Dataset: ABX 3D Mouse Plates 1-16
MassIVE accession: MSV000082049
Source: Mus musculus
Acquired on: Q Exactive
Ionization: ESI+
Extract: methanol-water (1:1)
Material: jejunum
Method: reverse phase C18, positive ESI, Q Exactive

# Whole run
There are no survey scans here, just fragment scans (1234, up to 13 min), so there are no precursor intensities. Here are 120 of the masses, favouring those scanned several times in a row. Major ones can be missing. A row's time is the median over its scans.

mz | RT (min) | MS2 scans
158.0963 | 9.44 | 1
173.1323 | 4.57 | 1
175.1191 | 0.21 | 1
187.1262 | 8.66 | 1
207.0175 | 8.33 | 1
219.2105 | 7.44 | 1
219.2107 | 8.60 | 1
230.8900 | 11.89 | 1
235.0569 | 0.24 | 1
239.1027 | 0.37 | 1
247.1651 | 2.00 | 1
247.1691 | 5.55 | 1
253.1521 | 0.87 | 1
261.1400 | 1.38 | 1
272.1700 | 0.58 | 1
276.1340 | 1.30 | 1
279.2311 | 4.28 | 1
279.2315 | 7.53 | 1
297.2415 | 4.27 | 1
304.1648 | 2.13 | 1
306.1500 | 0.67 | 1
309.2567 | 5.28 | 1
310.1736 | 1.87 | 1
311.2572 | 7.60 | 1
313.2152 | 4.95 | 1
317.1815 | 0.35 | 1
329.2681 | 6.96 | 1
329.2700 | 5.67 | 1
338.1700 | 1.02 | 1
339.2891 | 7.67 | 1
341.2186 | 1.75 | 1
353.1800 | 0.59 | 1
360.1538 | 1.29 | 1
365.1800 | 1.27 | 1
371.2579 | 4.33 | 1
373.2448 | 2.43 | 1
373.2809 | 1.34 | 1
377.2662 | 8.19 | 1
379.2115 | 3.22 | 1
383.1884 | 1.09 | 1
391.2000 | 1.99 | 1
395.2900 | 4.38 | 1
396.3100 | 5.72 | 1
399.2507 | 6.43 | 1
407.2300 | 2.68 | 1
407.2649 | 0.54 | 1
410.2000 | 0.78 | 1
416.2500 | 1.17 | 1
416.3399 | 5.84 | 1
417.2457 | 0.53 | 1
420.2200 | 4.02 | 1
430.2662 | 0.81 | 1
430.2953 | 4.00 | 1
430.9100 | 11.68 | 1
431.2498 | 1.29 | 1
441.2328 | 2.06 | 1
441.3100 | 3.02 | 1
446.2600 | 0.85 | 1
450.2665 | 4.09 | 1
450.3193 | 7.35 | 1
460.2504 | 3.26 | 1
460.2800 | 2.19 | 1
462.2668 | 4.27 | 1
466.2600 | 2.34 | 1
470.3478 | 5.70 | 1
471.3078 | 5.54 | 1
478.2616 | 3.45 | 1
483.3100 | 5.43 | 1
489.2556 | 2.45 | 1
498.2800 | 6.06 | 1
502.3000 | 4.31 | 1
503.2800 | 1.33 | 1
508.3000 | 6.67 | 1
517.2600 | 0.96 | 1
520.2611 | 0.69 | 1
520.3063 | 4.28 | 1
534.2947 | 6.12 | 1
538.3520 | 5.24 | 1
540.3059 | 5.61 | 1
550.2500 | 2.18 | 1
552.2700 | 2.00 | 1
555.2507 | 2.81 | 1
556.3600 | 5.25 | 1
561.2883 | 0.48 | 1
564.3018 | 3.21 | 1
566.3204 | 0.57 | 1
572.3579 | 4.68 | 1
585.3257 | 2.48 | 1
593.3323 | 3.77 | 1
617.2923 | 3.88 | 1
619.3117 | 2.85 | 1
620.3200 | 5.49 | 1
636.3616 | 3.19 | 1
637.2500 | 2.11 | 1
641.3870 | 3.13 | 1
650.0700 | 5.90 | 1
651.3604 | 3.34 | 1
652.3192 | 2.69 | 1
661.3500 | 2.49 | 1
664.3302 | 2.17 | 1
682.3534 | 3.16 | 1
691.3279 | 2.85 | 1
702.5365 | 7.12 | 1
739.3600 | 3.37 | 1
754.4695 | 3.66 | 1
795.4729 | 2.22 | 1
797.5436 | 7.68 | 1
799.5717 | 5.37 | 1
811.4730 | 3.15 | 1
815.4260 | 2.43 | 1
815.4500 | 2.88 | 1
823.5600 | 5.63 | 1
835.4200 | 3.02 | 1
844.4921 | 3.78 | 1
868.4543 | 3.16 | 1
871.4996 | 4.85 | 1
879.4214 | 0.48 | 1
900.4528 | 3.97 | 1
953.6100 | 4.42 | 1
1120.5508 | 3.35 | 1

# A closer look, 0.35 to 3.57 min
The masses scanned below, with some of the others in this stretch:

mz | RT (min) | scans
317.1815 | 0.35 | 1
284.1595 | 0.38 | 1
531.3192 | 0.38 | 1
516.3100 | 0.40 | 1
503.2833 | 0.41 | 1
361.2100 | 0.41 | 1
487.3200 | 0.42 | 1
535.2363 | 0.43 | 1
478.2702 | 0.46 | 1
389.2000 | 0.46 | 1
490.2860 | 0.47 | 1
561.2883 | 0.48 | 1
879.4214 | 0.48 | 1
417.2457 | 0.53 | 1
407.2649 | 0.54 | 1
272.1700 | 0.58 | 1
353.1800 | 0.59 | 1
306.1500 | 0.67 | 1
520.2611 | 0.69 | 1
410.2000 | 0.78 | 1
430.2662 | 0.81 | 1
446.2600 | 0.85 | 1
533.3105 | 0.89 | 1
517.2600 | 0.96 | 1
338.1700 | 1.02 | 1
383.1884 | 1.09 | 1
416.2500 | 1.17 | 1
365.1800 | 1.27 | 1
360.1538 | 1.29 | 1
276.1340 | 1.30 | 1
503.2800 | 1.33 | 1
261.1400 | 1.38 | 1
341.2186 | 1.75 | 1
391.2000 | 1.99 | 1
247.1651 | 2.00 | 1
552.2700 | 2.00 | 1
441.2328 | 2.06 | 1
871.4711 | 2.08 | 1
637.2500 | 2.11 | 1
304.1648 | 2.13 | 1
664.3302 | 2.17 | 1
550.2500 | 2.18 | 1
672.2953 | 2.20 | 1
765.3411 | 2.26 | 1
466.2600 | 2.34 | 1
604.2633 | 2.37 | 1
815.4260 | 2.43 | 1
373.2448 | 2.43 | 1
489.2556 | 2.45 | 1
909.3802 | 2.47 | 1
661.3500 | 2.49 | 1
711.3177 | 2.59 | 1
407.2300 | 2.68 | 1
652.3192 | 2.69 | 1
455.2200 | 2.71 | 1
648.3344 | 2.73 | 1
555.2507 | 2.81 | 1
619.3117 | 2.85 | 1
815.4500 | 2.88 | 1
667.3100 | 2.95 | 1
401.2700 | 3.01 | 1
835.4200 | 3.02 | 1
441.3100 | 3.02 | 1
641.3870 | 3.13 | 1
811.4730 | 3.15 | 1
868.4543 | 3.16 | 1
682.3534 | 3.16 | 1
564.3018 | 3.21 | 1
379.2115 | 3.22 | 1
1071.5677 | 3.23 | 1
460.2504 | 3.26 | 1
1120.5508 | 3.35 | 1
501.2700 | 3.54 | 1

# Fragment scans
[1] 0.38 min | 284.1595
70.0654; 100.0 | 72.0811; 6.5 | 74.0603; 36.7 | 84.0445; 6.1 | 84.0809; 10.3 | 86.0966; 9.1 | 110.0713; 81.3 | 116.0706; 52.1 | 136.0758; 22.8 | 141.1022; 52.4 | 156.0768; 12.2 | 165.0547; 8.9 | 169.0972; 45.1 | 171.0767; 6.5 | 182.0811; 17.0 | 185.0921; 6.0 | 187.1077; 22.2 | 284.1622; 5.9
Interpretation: Tentatively Pro-Ala-Pro, CC(NC(=O)C1CCCN1)C(=O)N1CCCC1C(=O)O or a related isomer (C13H21N3O4, [M+H]+). Class: Polypeptides.
Fragment ions:
- 284.1622 precursor
- 187.1077 C8H15N2O3+ (loss of C5H7NO)
- 185.0921 C8H13N2O3+ (loss of C5H9NO)
- 182.0811 C9H12NO3+
- 171.0767 C7H11N2O3+
- 169.0972 C8H13N2O2+
- 165.0547 C9H9O3+
- 156.0768 C6H10N3O2+
- 141.1022 C7H13N2O+
- 136.0758 C8H10NO+
- 116.0706 C5H10NO2+
- 110.0713 C5H8N3+
- 86.0966 C5H12N+
- 84.0809 C5H10N+
- 84.0445 C4H6NO+
- 74.0603 C3H8NO+
- 72.0811 C4H10N+
- 70.0654 C4H8N+

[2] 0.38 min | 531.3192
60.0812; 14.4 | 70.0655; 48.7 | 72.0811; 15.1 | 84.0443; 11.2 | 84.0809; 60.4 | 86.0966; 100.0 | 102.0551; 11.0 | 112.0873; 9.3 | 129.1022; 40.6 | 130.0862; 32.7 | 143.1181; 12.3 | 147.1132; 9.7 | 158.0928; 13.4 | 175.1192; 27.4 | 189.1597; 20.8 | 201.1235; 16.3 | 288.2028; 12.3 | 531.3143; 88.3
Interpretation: By mass alone: 147.1132 C6H15N2O2+, 143.1181 C7H15N2O+, 130.0862 C6H12NO2+, 102.0551 C4H8NO2+, 86.0966 C5H12N+, 84.0809 C5H10N+, 84.0443 C4H6NO+, 72.0811 C4H10N+, 70.0655 C4H8N+, 60.0812 C3H10N+. Often a marker: 86.0966 (leucine or isoleucine immonium), 84.0809 (lysine or pipecolate immonium), 70.0655 (proline immonium); isomers are possible.

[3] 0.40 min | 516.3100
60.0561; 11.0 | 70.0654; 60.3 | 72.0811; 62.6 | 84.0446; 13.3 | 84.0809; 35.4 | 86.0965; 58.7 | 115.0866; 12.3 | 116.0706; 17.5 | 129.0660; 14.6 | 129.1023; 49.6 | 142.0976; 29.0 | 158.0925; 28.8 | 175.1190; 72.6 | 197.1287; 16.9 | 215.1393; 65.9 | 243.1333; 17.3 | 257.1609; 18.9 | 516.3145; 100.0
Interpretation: By mass alone: 158.0925 C6H12N3O2+, 142.0976 C6H12N3O+, 129.0660 C5H9N2O2+, 116.0706 C5H10NO2+, 115.0866 C5H11N2O+, 86.0965 C5H12N+, 84.0809 C5H10N+, 84.0446 C4H6NO+, 72.0811 C4H10N+, 70.0654 C4H8N+. Often a marker: 86.0965 (leucine or isoleucine immonium), 84.0809 (lysine or pipecolate immonium), 84.0446 (glutamate or glutamine fragment); isomers are possible.

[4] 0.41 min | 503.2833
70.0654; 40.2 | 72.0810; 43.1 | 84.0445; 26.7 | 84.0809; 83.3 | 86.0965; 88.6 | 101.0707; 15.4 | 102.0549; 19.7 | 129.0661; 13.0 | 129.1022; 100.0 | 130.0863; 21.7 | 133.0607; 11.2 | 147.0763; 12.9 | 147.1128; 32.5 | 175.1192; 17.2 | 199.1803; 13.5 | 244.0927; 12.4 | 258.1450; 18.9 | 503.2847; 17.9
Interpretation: By mass alone: 147.1128 C6H15N2O2+, 147.0763 C5H11N2O3+, 130.0863 C6H12NO2+, 129.0661 C5H9N2O2+, 102.0549 C4H8NO2+, 101.0707 C4H9N2O+, 86.0965 C5H12N+, 84.0809 C5H10N+, 84.0445 C4H6NO+, 72.0810 C4H10N+, 70.0654 C4H8N+. Often a marker: 86.0965 (leucine or isoleucine immonium), 84.0809 (lysine or pipecolate immonium), 84.0445 (glutamate or glutamine fragment); isomers are possible.

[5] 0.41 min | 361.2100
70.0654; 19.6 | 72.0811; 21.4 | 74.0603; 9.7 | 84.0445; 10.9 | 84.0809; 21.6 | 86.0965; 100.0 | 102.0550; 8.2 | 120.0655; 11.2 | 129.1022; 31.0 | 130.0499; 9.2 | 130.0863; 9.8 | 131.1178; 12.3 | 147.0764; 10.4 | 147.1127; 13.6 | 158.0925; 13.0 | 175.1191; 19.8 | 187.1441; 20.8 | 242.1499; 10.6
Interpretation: Tentatively Leu-Gln-Thr, CC(C)CC(N)C(=O)NC(CCC(N)=O)C(=O)NC(C(=O)O)C(C)O or a related isomer (C15H28N4O6, [M+H]+).
Possible structures for C15H28N4O6 [M+H]+ (probability):
- Leu-Gln-Thr, CC(C)CC(N)C(=O)NC(CCC(N)=O)C(=O)NC(C(=O)O)C(C)O (0.33)
- Leu-Thr-Gln, CC(C)CC(N)C(=O)NC(C(=O)NC(CCC(N)=O)C(=O)O)C(C)O (0.05)
- Ile-Gln-Thr, CCC(C)C(N)C(=O)NC(CCC(N)=O)C(=O)NC(C(=O)O)C(C)O (0.05)
- other (0.57)
Fragment ions:
- 242.1499 C11H20N3O3+
- 187.1441 C9H19N2O2+
- 175.1191 C6H15N4O2+
- 158.0925 C6H12N3O2+
- 147.1127 C6H15N2O2+
- 147.0764 C5H11N2O3+
- 131.1178 C6H15N2O+
- 130.0863 C6H12NO2+
- 130.0499 C5H8NO3+
- 120.0655 C4H10NO3+
- 102.0550 C4H8NO2+
- 86.0965 C5H12N+
- 84.0809 C5H10N+
- 84.0445 C4H6NO+
- 74.0603 C3H8NO+
- 72.0811 C4H10N+
- 70.0654 C4H8N+

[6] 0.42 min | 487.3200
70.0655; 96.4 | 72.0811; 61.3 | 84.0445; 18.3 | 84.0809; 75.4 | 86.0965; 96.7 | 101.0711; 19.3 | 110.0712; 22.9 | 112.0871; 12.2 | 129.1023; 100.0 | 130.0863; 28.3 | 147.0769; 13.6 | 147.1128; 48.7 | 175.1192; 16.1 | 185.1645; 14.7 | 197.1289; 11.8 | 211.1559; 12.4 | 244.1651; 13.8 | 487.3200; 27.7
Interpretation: By mass alone: 147.1128 C6H15N2O2+, 130.0863 C6H12NO2+, 110.0712 C5H8N3+, 101.0711 C4H9N2O+, 86.0965 C5H12N+, 84.0809 C5H10N+, 84.0445 C4H6NO+, 72.0811 C4H10N+, 70.0655 C4H8N+. Often a marker: 110.0712 (histidine immonium), 86.0965 (leucine or isoleucine immonium), 84.0809 (lysine or pipecolate immonium); isomers are possible.

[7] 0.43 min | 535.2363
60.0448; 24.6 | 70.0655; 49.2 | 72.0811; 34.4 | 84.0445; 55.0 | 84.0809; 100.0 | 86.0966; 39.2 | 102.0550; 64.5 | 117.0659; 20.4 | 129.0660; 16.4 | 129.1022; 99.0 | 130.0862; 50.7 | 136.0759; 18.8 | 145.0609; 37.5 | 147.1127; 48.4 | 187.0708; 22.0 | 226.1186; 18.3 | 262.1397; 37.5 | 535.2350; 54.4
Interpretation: The ion is C20H35N6O11+. This scan alone may not settle the call.
Fragment ions:
- 535.2350 precursor
- 262.1397 C10H20N3O5+
- 226.1186 C10H16N3O3+
- 187.0708 C7H11N2O4+
- 147.1127 C6H15N2O2+
- 145.0609 C5H9N2O3+
- 136.0759 C8H10NO+
- 130.0862 C6H12NO2+
- 129.0660 C5H9N2O2+
- 117.0659 C4H9N2O2+
- 102.0550 C4H8NO2+
- 86.0966 C5H12N+
- 84.0809 C5H10N+
- 84.0445 C4H6NO+
- 72.0811 C4H10N+
- 70.0655 C4H8N+
- 60.0448 C2H6NO+

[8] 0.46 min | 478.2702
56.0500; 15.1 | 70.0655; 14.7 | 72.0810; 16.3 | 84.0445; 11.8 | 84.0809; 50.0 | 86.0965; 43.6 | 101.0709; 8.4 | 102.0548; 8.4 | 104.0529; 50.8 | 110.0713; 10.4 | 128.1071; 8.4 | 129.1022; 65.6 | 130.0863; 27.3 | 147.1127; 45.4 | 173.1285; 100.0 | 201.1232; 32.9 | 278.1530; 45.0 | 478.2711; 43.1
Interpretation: Likely formula C20H39N5O6S ([M+H]+, ion C20H40N5O6S+). Class: Polypeptides.
Possible structures for C20H39N5O6S [M+H]+ (probability):
- CCC(C)C(NC(=O)C(N)CO)C(=O)NC(CCSC)C(=O)NC(CCCCN)C(=O)O (in silico) (0.06)
- CSCCC(NC(=O)C(CC(C)C)NC(=O)C(N)CO)C(=O)NC(CCCCN)C(=O)O (in silico) (0.04)
- other (0.90)
Fragment ions:
- 478.2711 precursor
- 278.1530 C11H24N3O3S+
- 201.1232 C9H17N2O3+
- 173.1285 C8H17N2O2+
- 147.1127 C6H15N2O2+
- 130.0863 C6H12NO2+
- 128.1071 C7H14NO+
- 110.0713 C5H8N3+
- 104.0529 C4H10NS+
- 102.0548 C4H8NO2+
- 101.0709 C4H9N2O+
- 86.0965 C5H12N+
- 84.0809 C5H10N+
- 84.0445 C4H6NO+
- 72.0810 C4H10N+
- 70.0655 C4H8N+
- 56.0500 C3H6N+

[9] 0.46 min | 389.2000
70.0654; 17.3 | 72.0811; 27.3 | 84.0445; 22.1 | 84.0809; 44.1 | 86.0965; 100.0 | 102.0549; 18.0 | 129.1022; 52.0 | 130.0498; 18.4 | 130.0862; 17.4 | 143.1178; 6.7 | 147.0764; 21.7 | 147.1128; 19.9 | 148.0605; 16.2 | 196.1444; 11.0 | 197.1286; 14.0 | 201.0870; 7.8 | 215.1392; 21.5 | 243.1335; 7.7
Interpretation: By mass alone: 147.1128 C6H15N2O2+, 147.0764 C5H11N2O3+, 143.1178 C7H15N2O+, 130.0862 C6H12NO2+, 130.0498 C5H8NO3+, 102.0549 C4H8NO2+, 86.0965 C5H12N+, 84.0809 C5H10N+, 84.0445 C4H6NO+, 72.0811 C4H10N+, 70.0654 C4H8N+. Often a marker: 86.0965 (leucine or isoleucine immonium), 84.0809 (lysine or pipecolate immonium), 84.0445 (glutamate or glutamine fragment); isomers are possible.

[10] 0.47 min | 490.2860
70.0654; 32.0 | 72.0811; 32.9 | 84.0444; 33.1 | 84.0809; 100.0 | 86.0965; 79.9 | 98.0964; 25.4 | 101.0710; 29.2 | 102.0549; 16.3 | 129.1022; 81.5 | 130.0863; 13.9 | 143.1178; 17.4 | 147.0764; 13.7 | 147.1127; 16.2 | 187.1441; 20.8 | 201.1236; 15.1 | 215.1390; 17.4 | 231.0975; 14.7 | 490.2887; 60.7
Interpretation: Likely formula C21H39N5O8 ([M+H]+, ion C21H40N5O8+).
Fragment ions:
- 490.2887 precursor
- 231.0975 C9H15N2O5+
- 215.1390 C10H19N2O3+
- 201.1236 C9H17N2O3+
- 187.1441 C9H19N2O2+
- 147.1127 C6H15N2O2+
- 147.0764 C5H11N2O3+
- 143.1178 C7H15N2O+
- 130.0863 C6H12NO2+
- 102.0549 C4H8NO2+
- 101.0710 C4H9N2O+
- 98.0964 C6H12N+
- 86.0965 C5H12N+
- 84.0809 C5H10N+
- 84.0444 C4H6NO+
- 72.0811 C4H10N+
- 70.0654 C4H8N+

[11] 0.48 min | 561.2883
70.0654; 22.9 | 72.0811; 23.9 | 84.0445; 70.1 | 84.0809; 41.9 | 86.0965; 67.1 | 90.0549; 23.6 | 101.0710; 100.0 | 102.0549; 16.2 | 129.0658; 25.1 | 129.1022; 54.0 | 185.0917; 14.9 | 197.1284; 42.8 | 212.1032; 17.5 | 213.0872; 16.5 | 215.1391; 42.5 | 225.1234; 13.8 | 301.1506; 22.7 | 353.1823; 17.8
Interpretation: Likely formula C23H40N6O10 ([M+H]+, ion C23H41N6O10+).
Fragment ions:
- 225.1234 C11H17N2O3+
- 215.1391 C10H19N2O3+
- 213.0872 C9H13N2O4+
- 212.1032 C9H14N3O3+
- 197.1284 C10H17N2O2+
- 185.0917 C8H13N2O3+
- 129.0658 C5H9N2O2+
- 102.0549 C4H8NO2+
- 101.0710 C4H9N2O+
- 90.0549 C3H8NO2+
- 86.0965 C5H12N+
- 84.0809 C5H10N+
- 84.0445 C4H6NO+
- 72.0811 C4H10N+
- 70.0654 C4H8N+

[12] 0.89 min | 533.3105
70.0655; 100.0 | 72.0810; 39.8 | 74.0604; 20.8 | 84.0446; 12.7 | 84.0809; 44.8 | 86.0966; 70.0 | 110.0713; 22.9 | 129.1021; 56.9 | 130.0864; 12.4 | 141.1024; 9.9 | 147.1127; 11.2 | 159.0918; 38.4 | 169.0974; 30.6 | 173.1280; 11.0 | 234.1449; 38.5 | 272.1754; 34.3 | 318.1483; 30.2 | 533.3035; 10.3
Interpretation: By mass alone: 169.0974 C8H13N2O2+, 159.0918 C10H11N2+, 147.1127 C6H15N2O2+, 141.1024 C7H13N2O+, 130.0864 C6H12NO2+, 110.0713 C5H8N3+, 86.0966 C5H12N+, 84.0809 C5H10N+, 84.0446 C4H6NO+, 74.0604 C3H8NO+, 72.0810 C4H10N+, 70.0655 C4H8N+. Often a marker: 159.0918 (tryptophan immonium), 110.0713 (histidine immonium), 86.0966 (leucine or isoleucine immonium); isomers are possible.

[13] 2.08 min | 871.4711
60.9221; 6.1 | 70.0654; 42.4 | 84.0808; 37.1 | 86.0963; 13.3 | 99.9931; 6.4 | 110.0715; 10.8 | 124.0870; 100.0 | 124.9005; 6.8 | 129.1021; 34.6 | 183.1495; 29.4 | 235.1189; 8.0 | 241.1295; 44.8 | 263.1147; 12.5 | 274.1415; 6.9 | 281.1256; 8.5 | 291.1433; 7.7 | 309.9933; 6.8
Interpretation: By mass alone: 124.0870 C6H10N3+, 86.0963 C5H12N+, 84.0808 C5H10N+, 70.0654 C4H8N+. Often a marker: 84.0808 (lysine or pipecolate immonium), 70.0654 (proline immonium); isomers are possible.

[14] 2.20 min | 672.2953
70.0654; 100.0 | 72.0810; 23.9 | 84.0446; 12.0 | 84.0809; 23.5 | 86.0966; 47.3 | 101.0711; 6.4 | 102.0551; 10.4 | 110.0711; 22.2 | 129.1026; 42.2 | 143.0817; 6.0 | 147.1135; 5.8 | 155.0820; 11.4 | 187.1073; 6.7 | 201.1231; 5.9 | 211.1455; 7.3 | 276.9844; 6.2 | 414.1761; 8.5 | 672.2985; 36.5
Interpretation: By mass alone: 143.0817 C6H11N2O2+, 110.0711 C5H8N3+, 102.0551 C4H8NO2+, 101.0711 C4H9N2O+, 86.0966 C5H12N+, 84.0809 C5H10N+, 84.0446 C4H6NO+, 72.0810 C4H10N+, 70.0654 C4H8N+. Often a marker: 110.0711 (histidine immonium), 86.0966 (leucine or isoleucine immonium), 84.0809 (lysine or pipecolate immonium); isomers are possible.

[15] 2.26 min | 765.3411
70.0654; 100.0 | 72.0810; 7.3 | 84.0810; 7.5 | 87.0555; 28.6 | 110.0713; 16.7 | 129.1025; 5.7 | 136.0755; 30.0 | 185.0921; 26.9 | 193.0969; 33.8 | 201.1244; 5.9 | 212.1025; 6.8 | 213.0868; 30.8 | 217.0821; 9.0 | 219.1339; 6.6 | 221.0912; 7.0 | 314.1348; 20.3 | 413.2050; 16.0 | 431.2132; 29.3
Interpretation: Likely formula C33H48N8O13 ([M+H]+, ion C33H49N8O13+).
Possible structures for C33H48N8O13 [M+H]+ (probability):
- CC(C)C(NC(=O)C(NC(=O)C(CC(=O)O)NC(=O)C1CCCN1C(=O)C(CC(N)=O)NC(=O)C(Cc1ccc(O)cc1)NC(=O)CN)C(C)O)C(=O)O (in silico) (0.10)
- other (0.90)
Fragment ions:
- 221.0912 C11H13N2O3+
- 219.1339 C9H19N2O4+
- 217.0821 C8H13N2O5+
- 213.0868 C9H13N2O4+
- 212.1025 C9H14N3O3+
- 201.1244 C9H17N2O3+
- 193.0969 C10H13N2O2+
- 185.0921 C8H13N2O3+
- 136.0755 C8H10NO+
- 110.0713 C5H8N3+
- 87.0555 C3H7N2O+
- 84.0810 C5H10N+
- 72.0810 C4H10N+
- 70.0654 C4H8N+

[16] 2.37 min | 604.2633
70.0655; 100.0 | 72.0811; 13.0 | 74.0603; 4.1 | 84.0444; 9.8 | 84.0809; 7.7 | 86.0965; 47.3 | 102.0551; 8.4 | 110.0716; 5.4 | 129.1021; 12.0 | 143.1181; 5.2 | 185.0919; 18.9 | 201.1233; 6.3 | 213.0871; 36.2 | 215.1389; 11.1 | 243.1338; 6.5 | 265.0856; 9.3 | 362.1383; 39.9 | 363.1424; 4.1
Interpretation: Likely formula C25H41N5O10S ([M+H]+, ion C25H42N5O10S+).
Fragment ions:
- 243.1338 C11H19N2O4+
- 215.1389 C10H19N2O3+
- 213.0871 C9H13N2O4+
- 201.1233 C9H17N2O3+
- 185.0919 C8H13N2O3+
- 143.1181 C7H15N2O+
- 110.0716 C5H8N3+
- 102.0551 C4H8NO2+
- 86.0965 C5H12N+
- 84.0809 C5H10N+
- 84.0444 C4H6NO+
- 74.0603 C3H8NO+
- 72.0811 C4H10N+
- 70.0655 C4H8N+

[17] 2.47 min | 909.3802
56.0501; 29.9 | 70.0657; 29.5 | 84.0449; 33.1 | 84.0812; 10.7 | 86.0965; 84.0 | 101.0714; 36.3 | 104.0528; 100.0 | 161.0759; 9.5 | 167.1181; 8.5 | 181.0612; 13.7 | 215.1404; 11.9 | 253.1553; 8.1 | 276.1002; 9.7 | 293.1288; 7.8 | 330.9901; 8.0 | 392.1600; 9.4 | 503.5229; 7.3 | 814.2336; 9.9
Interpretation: By mass alone: 167.1181 C9H15N2O+, 101.0714 C4H9N2O+, 86.0965 C5H12N+, 84.0812 C5H10N+, 84.0449 C4H6NO+, 70.0657 C4H8N+, 56.0501 C3H6N+. Often a marker: 86.0965 (leucine or isoleucine immonium), 84.0449 (glutamate or glutamine fragment), 70.0657 (proline immonium); isomers are possible.

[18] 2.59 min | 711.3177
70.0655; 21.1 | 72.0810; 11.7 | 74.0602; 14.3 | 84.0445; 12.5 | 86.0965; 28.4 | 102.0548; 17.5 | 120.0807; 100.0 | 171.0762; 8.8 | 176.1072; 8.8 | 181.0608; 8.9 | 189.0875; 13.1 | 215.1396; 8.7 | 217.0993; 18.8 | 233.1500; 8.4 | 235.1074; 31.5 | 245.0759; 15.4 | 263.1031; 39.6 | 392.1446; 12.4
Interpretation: Likely formula C31H46N6O13 ([M+H]+, ion C31H47N6O13+). Class: Carboxylic acids and derivatives. This scan alone may not settle the call.
Fragment ions:
- 392.1446 C18H22N3O7+
- 245.0759 C9H13N2O6+
- 235.1074 C12H15N2O3+
- 215.1396 C10H19N2O3+
- 181.0608 C8H9N2O3+
- 176.1072 C11H14NO+
- 171.0762 C7H11N2O3+
- 120.0807 C8H10N+
- 102.0548 C4H8NO2+
- 86.0965 C5H12N+
- 84.0445 C4H6NO+
- 74.0602 C3H8NO+
- 72.0810 C4H10N+
- 70.0655 C4H8N+

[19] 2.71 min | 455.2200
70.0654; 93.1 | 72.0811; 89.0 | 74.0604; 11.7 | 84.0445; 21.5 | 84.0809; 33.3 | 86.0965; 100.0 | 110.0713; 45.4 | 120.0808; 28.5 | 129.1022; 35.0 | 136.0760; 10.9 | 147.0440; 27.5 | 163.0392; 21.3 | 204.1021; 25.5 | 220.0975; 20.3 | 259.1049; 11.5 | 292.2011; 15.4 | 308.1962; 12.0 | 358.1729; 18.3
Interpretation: By mass alone: 136.0760 C8H10NO+, 120.0808 C8H10N+, 110.0713 C5H8N3+, 86.0965 C5H12N+, 84.0809 C5H10N+, 84.0445 C4H6NO+, 74.0604 C3H8NO+, 72.0811 C4H10N+, 70.0654 C4H8N+. Often a marker: 120.0808 (phenylalanine immonium), 110.0713 (histidine immonium), 86.0965 (leucine or isoleucine immonium); isomers are possible.

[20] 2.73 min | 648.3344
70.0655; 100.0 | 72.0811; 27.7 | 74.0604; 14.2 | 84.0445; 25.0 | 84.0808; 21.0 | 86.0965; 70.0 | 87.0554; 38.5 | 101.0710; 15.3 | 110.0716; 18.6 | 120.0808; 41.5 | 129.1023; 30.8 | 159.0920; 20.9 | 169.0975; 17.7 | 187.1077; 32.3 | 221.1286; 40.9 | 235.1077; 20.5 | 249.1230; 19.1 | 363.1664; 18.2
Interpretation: Formula candidates: C29H50N3O13+, score 0.09. By mass alone: 169.0975 C8H13N2O2+, 159.0920 C10H11N2+, 120.0808 C8H10N+, 101.0710 C4H9N2O+, 87.0554 C3H7N2O+, 86.0965 C5H12N+, 84.0808 C5H10N+, 84.0445 C4H6NO+, 74.0604 C3H8NO+, 72.0811 C4H10N+, 70.0655 C4H8N+. Often a marker: 159.0920 (tryptophan immonium), 120.0808 (phenylalanine immonium), 86.0965 (leucine or isoleucine immonium); isomers are possible.

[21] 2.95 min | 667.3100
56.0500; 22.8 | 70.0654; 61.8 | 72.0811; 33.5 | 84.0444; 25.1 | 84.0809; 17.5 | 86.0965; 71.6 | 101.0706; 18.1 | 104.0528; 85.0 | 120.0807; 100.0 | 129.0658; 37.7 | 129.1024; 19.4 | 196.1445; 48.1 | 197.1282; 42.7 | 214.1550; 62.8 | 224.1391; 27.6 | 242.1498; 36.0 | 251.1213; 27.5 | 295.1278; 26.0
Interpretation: Tentative composition C33H43N6O9+. The call may need more than this one scan.
Fragment ions:
- 242.1498 C11H20N3O3+
- 224.1391 C11H18N3O2+
- 214.1550 C10H20N3O2+
- 197.1282 C10H17N2O2+
- 196.1445 C10H18N3O+
- 129.0658 C5H9N2O2+
- 120.0807 C8H10N+
- 101.0706 C4H9N2O+
- 86.0965 C5H12N+
- 84.0809 C5H10N+
- 84.0444 C4H6NO+
- 72.0811 C4H10N+
- 70.0654 C4H8N+
- 56.0500 C3H6N+

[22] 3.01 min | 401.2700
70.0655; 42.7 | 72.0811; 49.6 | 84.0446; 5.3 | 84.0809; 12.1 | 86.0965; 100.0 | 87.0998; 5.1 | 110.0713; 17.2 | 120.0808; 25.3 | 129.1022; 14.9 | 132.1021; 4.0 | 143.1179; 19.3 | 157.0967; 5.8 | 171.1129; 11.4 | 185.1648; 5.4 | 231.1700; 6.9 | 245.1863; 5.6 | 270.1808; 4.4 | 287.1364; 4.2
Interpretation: By mass alone: 171.1129 C8H15N2O2+, 143.1179 C7H15N2O+, 120.0808 C8H10N+, 110.0713 C5H8N3+, 86.0965 C5H12N+, 84.0809 C5H10N+, 84.0446 C4H6NO+, 72.0811 C4H10N+, 70.0655 C4H8N+. Often a marker: 120.0808 (phenylalanine immonium), 110.0713 (histidine immonium), 86.0965 (leucine or isoleucine immonium); isomers are possible.

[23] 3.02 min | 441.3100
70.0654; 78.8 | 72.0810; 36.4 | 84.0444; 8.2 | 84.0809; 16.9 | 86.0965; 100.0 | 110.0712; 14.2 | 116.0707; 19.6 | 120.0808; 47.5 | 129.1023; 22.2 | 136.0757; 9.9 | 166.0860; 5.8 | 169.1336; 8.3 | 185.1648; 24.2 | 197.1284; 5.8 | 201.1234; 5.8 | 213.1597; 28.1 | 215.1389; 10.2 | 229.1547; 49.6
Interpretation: Formula candidates: C27H41N2O3+, score 0.43. By mass alone: 169.1336 C9H17N2O+, 136.0757 C8H10NO+, 120.0808 C8H10N+, 116.0707 C5H10NO2+, 110.0712 C5H8N3+, 86.0965 C5H12N+, 84.0809 C5H10N+, 84.0444 C4H6NO+, 72.0810 C4H10N+, 70.0654 C4H8N+. Often a marker: 120.0808 (phenylalanine immonium), 86.0965 (leucine or isoleucine immonium), 84.0809 (lysine or pipecolate immonium); isomers are possible.

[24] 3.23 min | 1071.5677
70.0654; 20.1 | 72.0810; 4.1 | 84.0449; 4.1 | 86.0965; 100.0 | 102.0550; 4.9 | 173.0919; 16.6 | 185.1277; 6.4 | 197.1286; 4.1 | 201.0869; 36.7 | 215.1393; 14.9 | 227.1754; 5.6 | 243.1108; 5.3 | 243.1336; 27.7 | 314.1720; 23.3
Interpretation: By mass alone: 173.0919 C7H13N2O3+, 86.0965 C5H12N+, 70.0654 C4H8N+. Often a marker: 86.0965 (leucine or isoleucine immonium), 70.0654 (proline immonium); isomers are possible.

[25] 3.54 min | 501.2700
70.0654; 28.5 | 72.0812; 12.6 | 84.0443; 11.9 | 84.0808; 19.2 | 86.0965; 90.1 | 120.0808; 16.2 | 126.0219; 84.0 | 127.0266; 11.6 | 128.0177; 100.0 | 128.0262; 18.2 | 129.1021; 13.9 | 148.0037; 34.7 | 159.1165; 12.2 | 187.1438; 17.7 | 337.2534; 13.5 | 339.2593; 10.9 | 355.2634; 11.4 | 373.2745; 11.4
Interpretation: Tentative composition C26H37N4O6+. This ion alone may not settle the call.
Fragment ions:
- 373.2745 C24H37O3+
- 355.2634 C24H35O2+
- 337.2534 C24H33O+
- 187.1438 C9H19N2O2+
- 159.1165 C12H15+
- 120.0808 C8H10N+
- 86.0965 C5H12N+
- 84.0808 C5H10N+
- 84.0443 C4H6NO+
- 72.0812 C4H10N+
- 70.0654 C4H8N+

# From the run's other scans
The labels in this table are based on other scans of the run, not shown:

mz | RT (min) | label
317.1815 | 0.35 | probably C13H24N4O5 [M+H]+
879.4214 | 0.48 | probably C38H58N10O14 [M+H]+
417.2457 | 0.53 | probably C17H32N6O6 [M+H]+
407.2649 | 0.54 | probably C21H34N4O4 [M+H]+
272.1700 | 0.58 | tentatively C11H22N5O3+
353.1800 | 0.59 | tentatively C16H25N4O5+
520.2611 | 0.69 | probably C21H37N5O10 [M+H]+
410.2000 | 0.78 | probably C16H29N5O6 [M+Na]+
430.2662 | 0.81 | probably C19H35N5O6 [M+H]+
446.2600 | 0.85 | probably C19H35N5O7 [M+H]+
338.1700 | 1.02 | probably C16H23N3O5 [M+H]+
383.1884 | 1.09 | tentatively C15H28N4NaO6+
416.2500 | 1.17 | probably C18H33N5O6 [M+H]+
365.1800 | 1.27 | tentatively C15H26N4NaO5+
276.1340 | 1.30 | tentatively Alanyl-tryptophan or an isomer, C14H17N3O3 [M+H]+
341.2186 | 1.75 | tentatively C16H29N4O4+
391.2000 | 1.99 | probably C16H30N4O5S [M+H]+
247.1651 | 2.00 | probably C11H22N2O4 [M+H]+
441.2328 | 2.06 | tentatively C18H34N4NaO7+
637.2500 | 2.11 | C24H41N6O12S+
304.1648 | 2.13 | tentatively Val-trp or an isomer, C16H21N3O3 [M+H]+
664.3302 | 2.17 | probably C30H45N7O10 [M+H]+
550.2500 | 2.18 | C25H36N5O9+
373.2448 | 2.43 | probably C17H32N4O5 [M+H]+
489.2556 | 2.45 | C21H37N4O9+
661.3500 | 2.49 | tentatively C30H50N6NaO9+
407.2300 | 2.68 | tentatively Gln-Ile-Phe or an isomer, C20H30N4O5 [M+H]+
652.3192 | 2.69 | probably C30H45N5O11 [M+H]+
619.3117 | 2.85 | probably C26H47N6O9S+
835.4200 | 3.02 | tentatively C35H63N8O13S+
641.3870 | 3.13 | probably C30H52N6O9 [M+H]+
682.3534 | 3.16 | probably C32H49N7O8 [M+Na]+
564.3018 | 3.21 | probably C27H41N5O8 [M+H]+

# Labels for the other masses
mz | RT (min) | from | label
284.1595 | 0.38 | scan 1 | tentatively Pro-Ala-Pro or an isomer, C13H21N3O4 [M+H]+
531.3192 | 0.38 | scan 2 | unassigned
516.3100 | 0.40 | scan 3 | unassigned
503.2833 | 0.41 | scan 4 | unassigned
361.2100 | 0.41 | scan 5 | tentatively Leu-Gln-Thr or an isomer, C15H28N4O6 [M+H]+
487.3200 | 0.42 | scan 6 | unassigned
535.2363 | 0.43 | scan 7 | probably C20H35N6O11+
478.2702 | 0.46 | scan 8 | probably C20H39N5O6S [M+H]+
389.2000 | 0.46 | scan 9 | unassigned
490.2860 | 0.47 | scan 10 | probably C21H39N5O8 [M+H]+
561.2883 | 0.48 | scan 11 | probably C23H40N6O10 [M+H]+
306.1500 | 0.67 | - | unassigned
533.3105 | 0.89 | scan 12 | unassigned
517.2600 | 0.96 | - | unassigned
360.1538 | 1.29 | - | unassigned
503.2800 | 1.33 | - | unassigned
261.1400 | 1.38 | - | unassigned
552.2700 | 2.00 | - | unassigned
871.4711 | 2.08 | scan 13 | unassigned
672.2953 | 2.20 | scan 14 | unassigned
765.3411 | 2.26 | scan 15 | probably C33H48N8O13 [M+H]+
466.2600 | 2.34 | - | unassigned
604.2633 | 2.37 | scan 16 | probably C25H41N5O10S [M+H]+
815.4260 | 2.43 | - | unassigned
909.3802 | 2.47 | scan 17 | unassigned
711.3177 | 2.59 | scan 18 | probably C31H46N6O13 [M+H]+
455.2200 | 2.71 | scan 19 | unassigned
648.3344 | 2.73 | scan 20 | unassigned
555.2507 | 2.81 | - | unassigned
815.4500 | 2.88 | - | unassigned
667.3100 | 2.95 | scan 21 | tentatively C33H43N6O9+
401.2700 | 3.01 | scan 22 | unassigned
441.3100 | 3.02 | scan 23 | unassigned
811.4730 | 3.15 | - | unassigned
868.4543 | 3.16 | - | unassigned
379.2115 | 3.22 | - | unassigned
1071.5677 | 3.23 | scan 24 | unassigned
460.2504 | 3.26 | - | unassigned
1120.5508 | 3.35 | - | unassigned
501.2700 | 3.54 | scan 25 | tentatively C26H37N4O6+